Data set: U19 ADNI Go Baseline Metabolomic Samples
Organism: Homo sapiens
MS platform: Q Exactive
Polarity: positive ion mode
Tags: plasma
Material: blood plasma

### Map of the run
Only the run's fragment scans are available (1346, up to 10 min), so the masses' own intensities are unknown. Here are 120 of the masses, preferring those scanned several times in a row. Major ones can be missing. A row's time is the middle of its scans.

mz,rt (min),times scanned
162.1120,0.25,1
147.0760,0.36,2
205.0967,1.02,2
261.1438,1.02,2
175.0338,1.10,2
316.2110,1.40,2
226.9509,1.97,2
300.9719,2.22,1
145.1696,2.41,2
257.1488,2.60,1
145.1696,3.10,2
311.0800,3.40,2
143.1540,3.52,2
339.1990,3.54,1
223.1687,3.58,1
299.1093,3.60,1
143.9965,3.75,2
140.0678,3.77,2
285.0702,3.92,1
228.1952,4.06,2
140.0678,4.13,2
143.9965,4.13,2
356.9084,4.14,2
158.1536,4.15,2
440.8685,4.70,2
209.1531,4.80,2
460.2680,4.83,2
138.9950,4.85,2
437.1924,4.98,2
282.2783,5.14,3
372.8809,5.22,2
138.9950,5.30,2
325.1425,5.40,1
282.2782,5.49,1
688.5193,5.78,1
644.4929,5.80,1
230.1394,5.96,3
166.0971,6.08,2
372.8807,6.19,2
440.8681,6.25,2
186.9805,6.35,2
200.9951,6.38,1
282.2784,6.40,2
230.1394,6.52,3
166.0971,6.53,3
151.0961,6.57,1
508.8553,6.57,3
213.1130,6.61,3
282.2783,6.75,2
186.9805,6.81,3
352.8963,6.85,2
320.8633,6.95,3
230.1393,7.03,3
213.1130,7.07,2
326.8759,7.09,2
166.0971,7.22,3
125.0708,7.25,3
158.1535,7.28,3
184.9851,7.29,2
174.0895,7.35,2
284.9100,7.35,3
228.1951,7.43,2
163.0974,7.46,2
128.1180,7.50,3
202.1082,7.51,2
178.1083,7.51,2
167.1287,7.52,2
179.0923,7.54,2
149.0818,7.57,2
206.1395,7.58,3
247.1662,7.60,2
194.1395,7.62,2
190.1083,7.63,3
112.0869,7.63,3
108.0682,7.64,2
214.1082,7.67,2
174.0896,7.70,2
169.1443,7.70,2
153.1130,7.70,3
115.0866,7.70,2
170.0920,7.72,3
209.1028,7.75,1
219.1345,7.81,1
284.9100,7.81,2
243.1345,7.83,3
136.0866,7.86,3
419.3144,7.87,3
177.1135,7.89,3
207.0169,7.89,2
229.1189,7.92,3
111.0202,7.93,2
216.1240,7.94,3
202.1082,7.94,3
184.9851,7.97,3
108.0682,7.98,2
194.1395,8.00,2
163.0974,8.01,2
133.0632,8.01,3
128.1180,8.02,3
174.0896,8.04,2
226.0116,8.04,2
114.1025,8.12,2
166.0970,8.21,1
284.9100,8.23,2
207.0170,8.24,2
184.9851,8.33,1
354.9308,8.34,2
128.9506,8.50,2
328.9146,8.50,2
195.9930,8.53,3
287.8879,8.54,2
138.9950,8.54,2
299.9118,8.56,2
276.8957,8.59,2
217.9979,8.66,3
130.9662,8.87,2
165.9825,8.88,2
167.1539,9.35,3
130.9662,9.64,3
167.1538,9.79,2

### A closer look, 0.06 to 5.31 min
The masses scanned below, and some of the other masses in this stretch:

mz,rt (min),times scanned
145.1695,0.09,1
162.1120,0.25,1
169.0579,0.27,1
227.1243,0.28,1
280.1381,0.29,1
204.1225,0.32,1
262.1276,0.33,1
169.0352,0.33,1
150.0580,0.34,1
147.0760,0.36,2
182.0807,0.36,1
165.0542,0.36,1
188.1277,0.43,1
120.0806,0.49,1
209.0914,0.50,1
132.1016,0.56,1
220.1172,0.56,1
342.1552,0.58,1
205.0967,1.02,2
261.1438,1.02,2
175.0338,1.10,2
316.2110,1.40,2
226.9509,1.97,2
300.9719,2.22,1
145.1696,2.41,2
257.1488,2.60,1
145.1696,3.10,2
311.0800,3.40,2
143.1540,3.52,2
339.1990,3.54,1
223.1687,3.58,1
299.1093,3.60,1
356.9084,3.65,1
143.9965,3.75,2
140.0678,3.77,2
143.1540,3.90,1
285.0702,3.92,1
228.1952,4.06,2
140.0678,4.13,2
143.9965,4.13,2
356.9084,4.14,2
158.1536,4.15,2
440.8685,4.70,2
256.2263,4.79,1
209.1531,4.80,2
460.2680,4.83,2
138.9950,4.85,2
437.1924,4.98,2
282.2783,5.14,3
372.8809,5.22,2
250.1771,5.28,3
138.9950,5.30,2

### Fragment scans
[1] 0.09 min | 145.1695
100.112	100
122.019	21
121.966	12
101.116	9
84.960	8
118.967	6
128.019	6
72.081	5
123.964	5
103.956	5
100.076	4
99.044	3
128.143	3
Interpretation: Likely formula C8H20N2 ([M+H]+, ion C8H21N2+). Class: Organonitrogen compounds.
Fragment ions: 72.081 C4H10N+ (loss of C4H11N); 100.112 C6H14N+ (loss of C2H7N)

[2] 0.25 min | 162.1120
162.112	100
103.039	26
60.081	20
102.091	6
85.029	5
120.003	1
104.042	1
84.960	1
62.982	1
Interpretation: The ion is C7H16NO3+.
Fragment ions: 60.081 C3H10N+; 85.029 C4H5O2+; 102.091 C5H12NO+ (loss of C2H4O2); 103.039 C4H7O3+ (loss of C3H9N); 162.112 precursor

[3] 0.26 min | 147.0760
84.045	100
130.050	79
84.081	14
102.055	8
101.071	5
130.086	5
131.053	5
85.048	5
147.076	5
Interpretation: C5H10N2O3, seen as [M+H]+. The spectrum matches Glutamine, NC(=O)CCC(N)C(=O)O (MSI level 2).
Fragment ions: 84.045 C4H6NO+ (loss of CH5NO2); 101.071 C4H9N2O+ (loss of CH2O2); 102.055 C4H8NO2+ (loss of CH3NO); 130.050 C5H8NO3+ (loss of NH3); 147.076 precursor

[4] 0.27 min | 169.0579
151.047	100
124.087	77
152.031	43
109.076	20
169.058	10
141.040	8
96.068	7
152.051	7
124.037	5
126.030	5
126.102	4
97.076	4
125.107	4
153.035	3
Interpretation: Glutamine, NC(=O)CCC(N)C(=O)O; C5H10N2O3, [M+Na]+. No standard was run.
Fragment ions: 124.037 C4H7NNaO2+ (loss of CH3NO); 151.047 C5H8N2NaO2+ (loss of H2O); 152.031 C5H7NNaO3+ (loss of NH3); 169.058 precursor
Candidates for C5H10N2O3 [M+Na]+, with the chance of each: Glutamine, NC(=O)CCC(N)C(=O)O, p=0.94; something else, p=0.06

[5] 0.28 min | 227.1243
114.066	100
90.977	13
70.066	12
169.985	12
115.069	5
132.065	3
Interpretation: The ion is C8H15N6O2+.
Fragment ions: 70.066 C4H8N+; 114.066 C4H8N3O+

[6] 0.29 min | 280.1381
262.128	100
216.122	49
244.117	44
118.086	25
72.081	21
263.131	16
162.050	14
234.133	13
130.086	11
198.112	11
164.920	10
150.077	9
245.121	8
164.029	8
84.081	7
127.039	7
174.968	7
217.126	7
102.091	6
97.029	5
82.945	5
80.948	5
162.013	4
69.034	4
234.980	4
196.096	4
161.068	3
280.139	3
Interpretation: Likely formula C11H21NO7 ([M+H]+, ion C11H22NO7+). Class: Carboxylic acids and derivatives.
Fragment ions: 69.034 C4H5O+; 72.081 C4H10N+; 84.081 C5H10N+; 97.029 C5H5O2+; 102.091 C5H12NO+; 118.086 C5H12NO2+; 127.039 C6H7O3+; 130.086 C6H12NO2+; 198.112 C10H16NO3+; 216.122 C10H18NO4+ (loss of CH2O2 + H2O); 234.133 C10H20NO5+ (loss of CH2O2); 244.117 C11H18NO5+ (loss of 2 H2O); 262.128 C11H20NO6+ (loss of H2O); 280.139 precursor
Candidates for C11H21NO7 [M+H]+, with the chance of each: N-(1-Deoxy-1-fructosyl)valine, CC(C)C(NCC1(O)OC(CO)C(O)C1O)C(=O)O, p=0.15; CC(C)C(NCC(=O)C(O)C(O)C(O)CO)C(=O)O, p=0.08; N-(1-deoxy-fructopyranos-1-yl)-valine betaine, CC(C)C(NCC1(O)OCC(O)C(O)C1O)C(=O)O, p=0.07; something else, p=0.70

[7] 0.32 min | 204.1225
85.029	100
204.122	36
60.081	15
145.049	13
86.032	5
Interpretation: Putatively Acetylcarnitine (C9H18NO4, [M]+): CC(=O)OC(CC(=O)O)C[N+](C)(C)C.
Fragment ions: 60.081 C3H10N+ protonated trimethylamine; 85.029 C4H5O2+ acylcarnitine marker; 145.049 C6H9O4+ (loss of C3H9N); 204.122 precursor

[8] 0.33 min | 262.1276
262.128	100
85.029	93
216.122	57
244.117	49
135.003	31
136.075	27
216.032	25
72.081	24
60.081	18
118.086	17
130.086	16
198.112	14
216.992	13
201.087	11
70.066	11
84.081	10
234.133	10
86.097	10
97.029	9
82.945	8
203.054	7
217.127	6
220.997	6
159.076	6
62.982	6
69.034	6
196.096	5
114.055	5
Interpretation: Appears at about the same time as scan 6, and the two masses fit one molecule, C11H21NO7, as [M+H]+ there and [M+H-H2O]+ here. Without that clue: Fragments are those of a acylcarnitine. Mass fits CAR 4:1;O2, C11H19NO6, as [M+H]+. The places of the oxygens and of any double bond are not determined.
Fragment ions: 60.081 C3H10N+; 69.034 C4H5O+; 70.066 C4H8N+; 72.081 C4H10N+; 84.081 C5H10N+; 85.029 C4H5O2+; 86.097 C5H12N+; 97.029 C5H5O2+; 114.055 C5H8NO2+; 118.086 C5H12NO2+; 130.086 C6H12NO2+; 136.075 C8H10NO+; 196.096 C10H14NO3+; 198.112 C10H16NO3+ (loss of CH2O2 + H2O); 216.122 C10H18NO4+ (loss of CH2O2); 234.133 C10H20NO5+ (loss of CO); 244.117 C11H18NO5+ (loss of H2O); 262.128 precursor

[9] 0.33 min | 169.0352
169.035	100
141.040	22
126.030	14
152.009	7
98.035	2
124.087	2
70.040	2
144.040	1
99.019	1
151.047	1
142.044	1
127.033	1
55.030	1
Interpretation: Uric acid, C5H4N4O3, [M+H]+, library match (level 2). SMILES O=c1[nH]c(=O)c2[nH]c(=O)[nH]c2[nH]1. Compound class: Imidazopyrimidines.
Fragment ions: 98.035 C3H4N3O+ (loss of C2HNO2); 99.019 C3H3N2O2+ (loss of C2H2N2O); 126.030 C4H4N3O2+ (loss of HNCO); 141.040 C4H5N4O2+ (loss of CO); 169.035 precursor

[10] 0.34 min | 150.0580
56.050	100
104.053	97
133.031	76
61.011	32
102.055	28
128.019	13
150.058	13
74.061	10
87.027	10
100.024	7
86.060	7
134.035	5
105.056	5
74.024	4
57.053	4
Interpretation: Methionine, C5H11NO2S, [M+H]+, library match (level 2). SMILES S(C)CCC(N)C(=O)O.
Fragment ions: 56.050 C3H6N+ (loss of C2H6O2S); 61.011 C2H5S+ (loss of C3H7NO2); 74.024 C2H4NO2+ (loss of C3H8S); 74.061 C3H8NO+ (loss of C2H4OS); 87.027 C4H7S+ (loss of CH5NO2); 102.055 C4H8NO2+ (loss of CH4S); 104.053 C4H10NS+ (loss of CH2O2); 133.031 C5H9O2S+ (loss of NH3); 150.058 precursor

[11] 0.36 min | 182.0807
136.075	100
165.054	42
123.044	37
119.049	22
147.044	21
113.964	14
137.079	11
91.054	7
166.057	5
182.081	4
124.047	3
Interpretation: Level 2: Tyrosine | C9H11NO3 | [M+H]+ | NC(Cc1ccc(O)cc1)C(=O)O. Class: Organic acids and derivatives > Carboxylic acids and derivatives.
Fragment ions: 91.054 C7H7+ (loss of C2H5NO3); 119.049 C8H7O+ (loss of CH5NO2); 123.044 C7H7O2+ (loss of C2H5NO); 136.075 C8H10NO+ (loss of CH2O2); 147.044 C9H7O2+ (loss of H2O + NH3); 165.054 C9H9O3+ (loss of NH3); 182.081 precursor

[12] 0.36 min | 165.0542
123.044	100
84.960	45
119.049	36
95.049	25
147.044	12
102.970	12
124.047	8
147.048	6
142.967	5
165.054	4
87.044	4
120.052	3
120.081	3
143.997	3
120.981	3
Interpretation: Appears at about the same time as scan 11, and together they fit one molecule, C9H11NO3, as [M+H]+ there and [M+H-NH3]+ here. So this ion is probably C9H9O3+.
Fragment ions: 95.049 C6H7O+ (loss of C3H2O2); 119.049 C8H7O+ (loss of CH2O2); 123.044 C7H7O2+ (loss of C2H2O); 147.044 C9H7O2+ (loss of H2O); 165.054 precursor

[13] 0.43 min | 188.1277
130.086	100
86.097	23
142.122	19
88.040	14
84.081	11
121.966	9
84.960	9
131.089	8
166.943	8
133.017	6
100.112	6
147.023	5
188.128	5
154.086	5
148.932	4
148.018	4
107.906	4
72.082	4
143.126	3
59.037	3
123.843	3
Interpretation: Likely formula C9H17NO3 ([M+H]+, ion C9H18NO3+). Class: Carboxylic acids and derivatives.
Fragment ions: 84.081 C5H10N+; 86.097 C5H12N+; 88.040 C3H6NO2+; 100.112 C6H14N+ (loss of C3H4O3); 130.086 C6H12NO2+ (loss of C3H6O); 142.122 C8H16NO+ (loss of CH2O2); 154.086 C8H12NO2+; 188.128 precursor
Candidates for C9H17NO3 [M+H]+, with the chance of each: 2-(butylamino)-4-oxopentanoic acid, CCCCNC(CC(C)=O)C(=O)O, p=0.49; CC(=O)CC(C)NC(C)(C)C(=O)O, p=0.05; something else, p=0.46

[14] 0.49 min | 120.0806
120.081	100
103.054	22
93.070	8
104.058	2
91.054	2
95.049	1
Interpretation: The ion is C8H10N+.
Fragment ions: 91.054 C7H7+ (loss of CH3N); 93.070 C7H9+ (loss of HCN); 103.054 C8H7+ (loss of NH3); 120.081 precursor

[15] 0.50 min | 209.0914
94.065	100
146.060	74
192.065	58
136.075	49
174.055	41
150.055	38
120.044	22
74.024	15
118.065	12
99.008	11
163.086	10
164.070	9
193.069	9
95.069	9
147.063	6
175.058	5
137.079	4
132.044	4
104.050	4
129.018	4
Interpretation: Neutral formula C10H12N2O3 ([M+H]+); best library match Kynurenine, SMILES Nc1ccccc1C(=O)CC(N)C(=O)O. Belongs to Organic oxygen compounds / Organooxygen compounds.
Fragment ions: 74.024 C2H4NO2+; 94.065 C6H8N+; 99.008 C4H3O3+; 104.050 C7H6N+; 118.065 C8H8N+ (loss of C2H5NO3); 120.044 C7H6NO+ (loss of C3H7NO2); 132.044 C8H6NO+ (loss of C2H7NO2); 136.075 C8H10NO+ (loss of C2H3NO2); 146.060 C9H8NO+ (loss of CH5NO2); 150.055 C8H8NO2+ (loss of C2H5NO); 163.086 C9H11N2O+ (loss of CH2O2); 164.070 C9H10NO2+ (loss of CH3NO); 174.055 C10H8NO2+ (loss of H2O + NH3); 192.065 C10H10NO3+ (loss of NH3)

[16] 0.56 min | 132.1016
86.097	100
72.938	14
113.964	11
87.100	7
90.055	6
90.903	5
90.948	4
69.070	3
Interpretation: Likely formula C6H13NO2 ([M+H]+, ion C6H14NO2+). Class: Carboxylic acids and derivatives.
Fragment ions: 86.097 C5H12N+ (loss of CH2O2); 90.055 C3H8NO2+ (loss of C3H6)
Candidates for C6H13NO2 [M+H]+, with the chance of each: Leucine, CC(C)CC(N)C(=O)O, p=0.29; Isoleucine, CCC(C)C(N)C(=O)O, p=0.12; Norleucine, CCCCC(N)C(=O)O, p=0.05; something else, p=0.54

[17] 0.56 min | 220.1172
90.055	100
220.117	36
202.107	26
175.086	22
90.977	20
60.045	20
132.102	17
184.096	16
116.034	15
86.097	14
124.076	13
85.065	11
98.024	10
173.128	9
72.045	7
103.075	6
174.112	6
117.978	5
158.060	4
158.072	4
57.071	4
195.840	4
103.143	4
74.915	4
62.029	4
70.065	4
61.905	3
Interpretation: C9H17NO5, [M+H]+: pantothenic acid or an isomer (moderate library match). CC(C)(CO)C(O)C(=O)NCCC(=O)O.
Fragment ions: 57.071 C4H9+; 72.045 C3H6NO+; 85.065 C5H9O+; 86.097 C5H12N+; 90.055 C3H8NO2+; 98.024 C4H4NO2+; 103.075 C5H11O2+; 116.034 C4H6NO3+; 124.076 C7H10NO+; 174.112 C8H16NO3+ (loss of CH2O2); 184.096 C9H14NO3+ (loss of 2 H2O); 202.107 C9H16NO4+ (loss of H2O); 220.117 precursor

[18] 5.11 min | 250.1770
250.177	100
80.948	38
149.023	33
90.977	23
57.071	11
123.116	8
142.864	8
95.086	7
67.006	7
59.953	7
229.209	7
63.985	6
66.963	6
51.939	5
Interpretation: The ion is C13H25NNaO2+. Another ion of the same compound would help confirm this.

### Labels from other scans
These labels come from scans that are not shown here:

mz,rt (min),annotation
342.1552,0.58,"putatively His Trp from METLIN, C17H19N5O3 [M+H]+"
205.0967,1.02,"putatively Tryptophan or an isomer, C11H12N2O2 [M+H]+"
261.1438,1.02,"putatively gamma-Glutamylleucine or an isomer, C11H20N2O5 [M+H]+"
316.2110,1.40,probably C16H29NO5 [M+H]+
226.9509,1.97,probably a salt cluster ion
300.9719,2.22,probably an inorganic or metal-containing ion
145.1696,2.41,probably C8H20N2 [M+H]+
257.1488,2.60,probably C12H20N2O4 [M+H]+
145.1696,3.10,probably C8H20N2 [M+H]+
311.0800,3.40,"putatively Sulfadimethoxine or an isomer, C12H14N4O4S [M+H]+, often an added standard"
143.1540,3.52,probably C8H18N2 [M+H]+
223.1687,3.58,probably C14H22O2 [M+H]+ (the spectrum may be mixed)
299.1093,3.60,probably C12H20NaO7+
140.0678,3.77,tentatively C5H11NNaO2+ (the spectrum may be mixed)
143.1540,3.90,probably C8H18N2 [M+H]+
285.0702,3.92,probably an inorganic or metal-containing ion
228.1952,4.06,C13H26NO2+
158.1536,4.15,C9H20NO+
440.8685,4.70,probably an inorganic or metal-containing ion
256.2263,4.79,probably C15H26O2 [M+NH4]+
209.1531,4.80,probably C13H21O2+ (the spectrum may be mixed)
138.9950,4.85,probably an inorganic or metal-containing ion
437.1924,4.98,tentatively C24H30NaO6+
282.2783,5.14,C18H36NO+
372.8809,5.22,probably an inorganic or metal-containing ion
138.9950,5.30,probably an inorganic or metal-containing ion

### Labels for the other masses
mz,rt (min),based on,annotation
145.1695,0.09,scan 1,probably C8H20N2 [M+H]+
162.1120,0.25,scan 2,C7H16NO3+
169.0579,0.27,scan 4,"Glutamine, C5H10N2O3 [M+Na]+"
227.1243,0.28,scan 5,C8H15N6O2+
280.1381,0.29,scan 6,probably C11H21NO7 [M+H]+
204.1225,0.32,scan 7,"putatively Acetylcarnitine, C9H18NO4 [M]+"
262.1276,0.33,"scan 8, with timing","CAR 4:1;O2, C11H19NO6 [M+H]+, though it may just be [M+H-H2O]+ of the molecule that gives 280.1381 (C11H21NO7)"
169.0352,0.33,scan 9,"putatively Uric acid, C5H4N4O3 [M+H]+"
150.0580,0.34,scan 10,"putatively Methionine, C5H11NO2S [M+H]+"
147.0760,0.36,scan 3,"putatively Glutamine, C5H10N2O3 [M+H]+"
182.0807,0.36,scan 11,"putatively Tyrosine, C9H11NO3 [M+H]+"
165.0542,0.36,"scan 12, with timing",probably [M+H-NH3]+ of the molecule that gives 182.0807 (putatively Tyrosine)
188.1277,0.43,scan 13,probably C9H17NO3 [M+H]+
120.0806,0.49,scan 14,C8H10N+
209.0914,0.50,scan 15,"putatively Kynurenine, C10H12N2O3 [M+H]+"
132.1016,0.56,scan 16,probably C6H13NO2 [M+H]+
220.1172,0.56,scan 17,"tentatively pantothenic acid or an isomer, C9H17NO5 [M+H]+"
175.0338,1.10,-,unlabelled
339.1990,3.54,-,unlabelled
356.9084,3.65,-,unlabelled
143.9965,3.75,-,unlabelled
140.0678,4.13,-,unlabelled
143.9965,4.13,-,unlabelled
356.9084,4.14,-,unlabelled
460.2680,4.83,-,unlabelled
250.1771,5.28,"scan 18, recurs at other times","probably C13H25NNaO2+ (perhaps background, or a peak's tail)"

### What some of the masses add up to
- At 0.36 min, 2 masses probably come from one molecule, putatively Tyrosine (C9H11NO3): 182.0807 [M+H]+ and 165.0542 [M+H-NH3]+.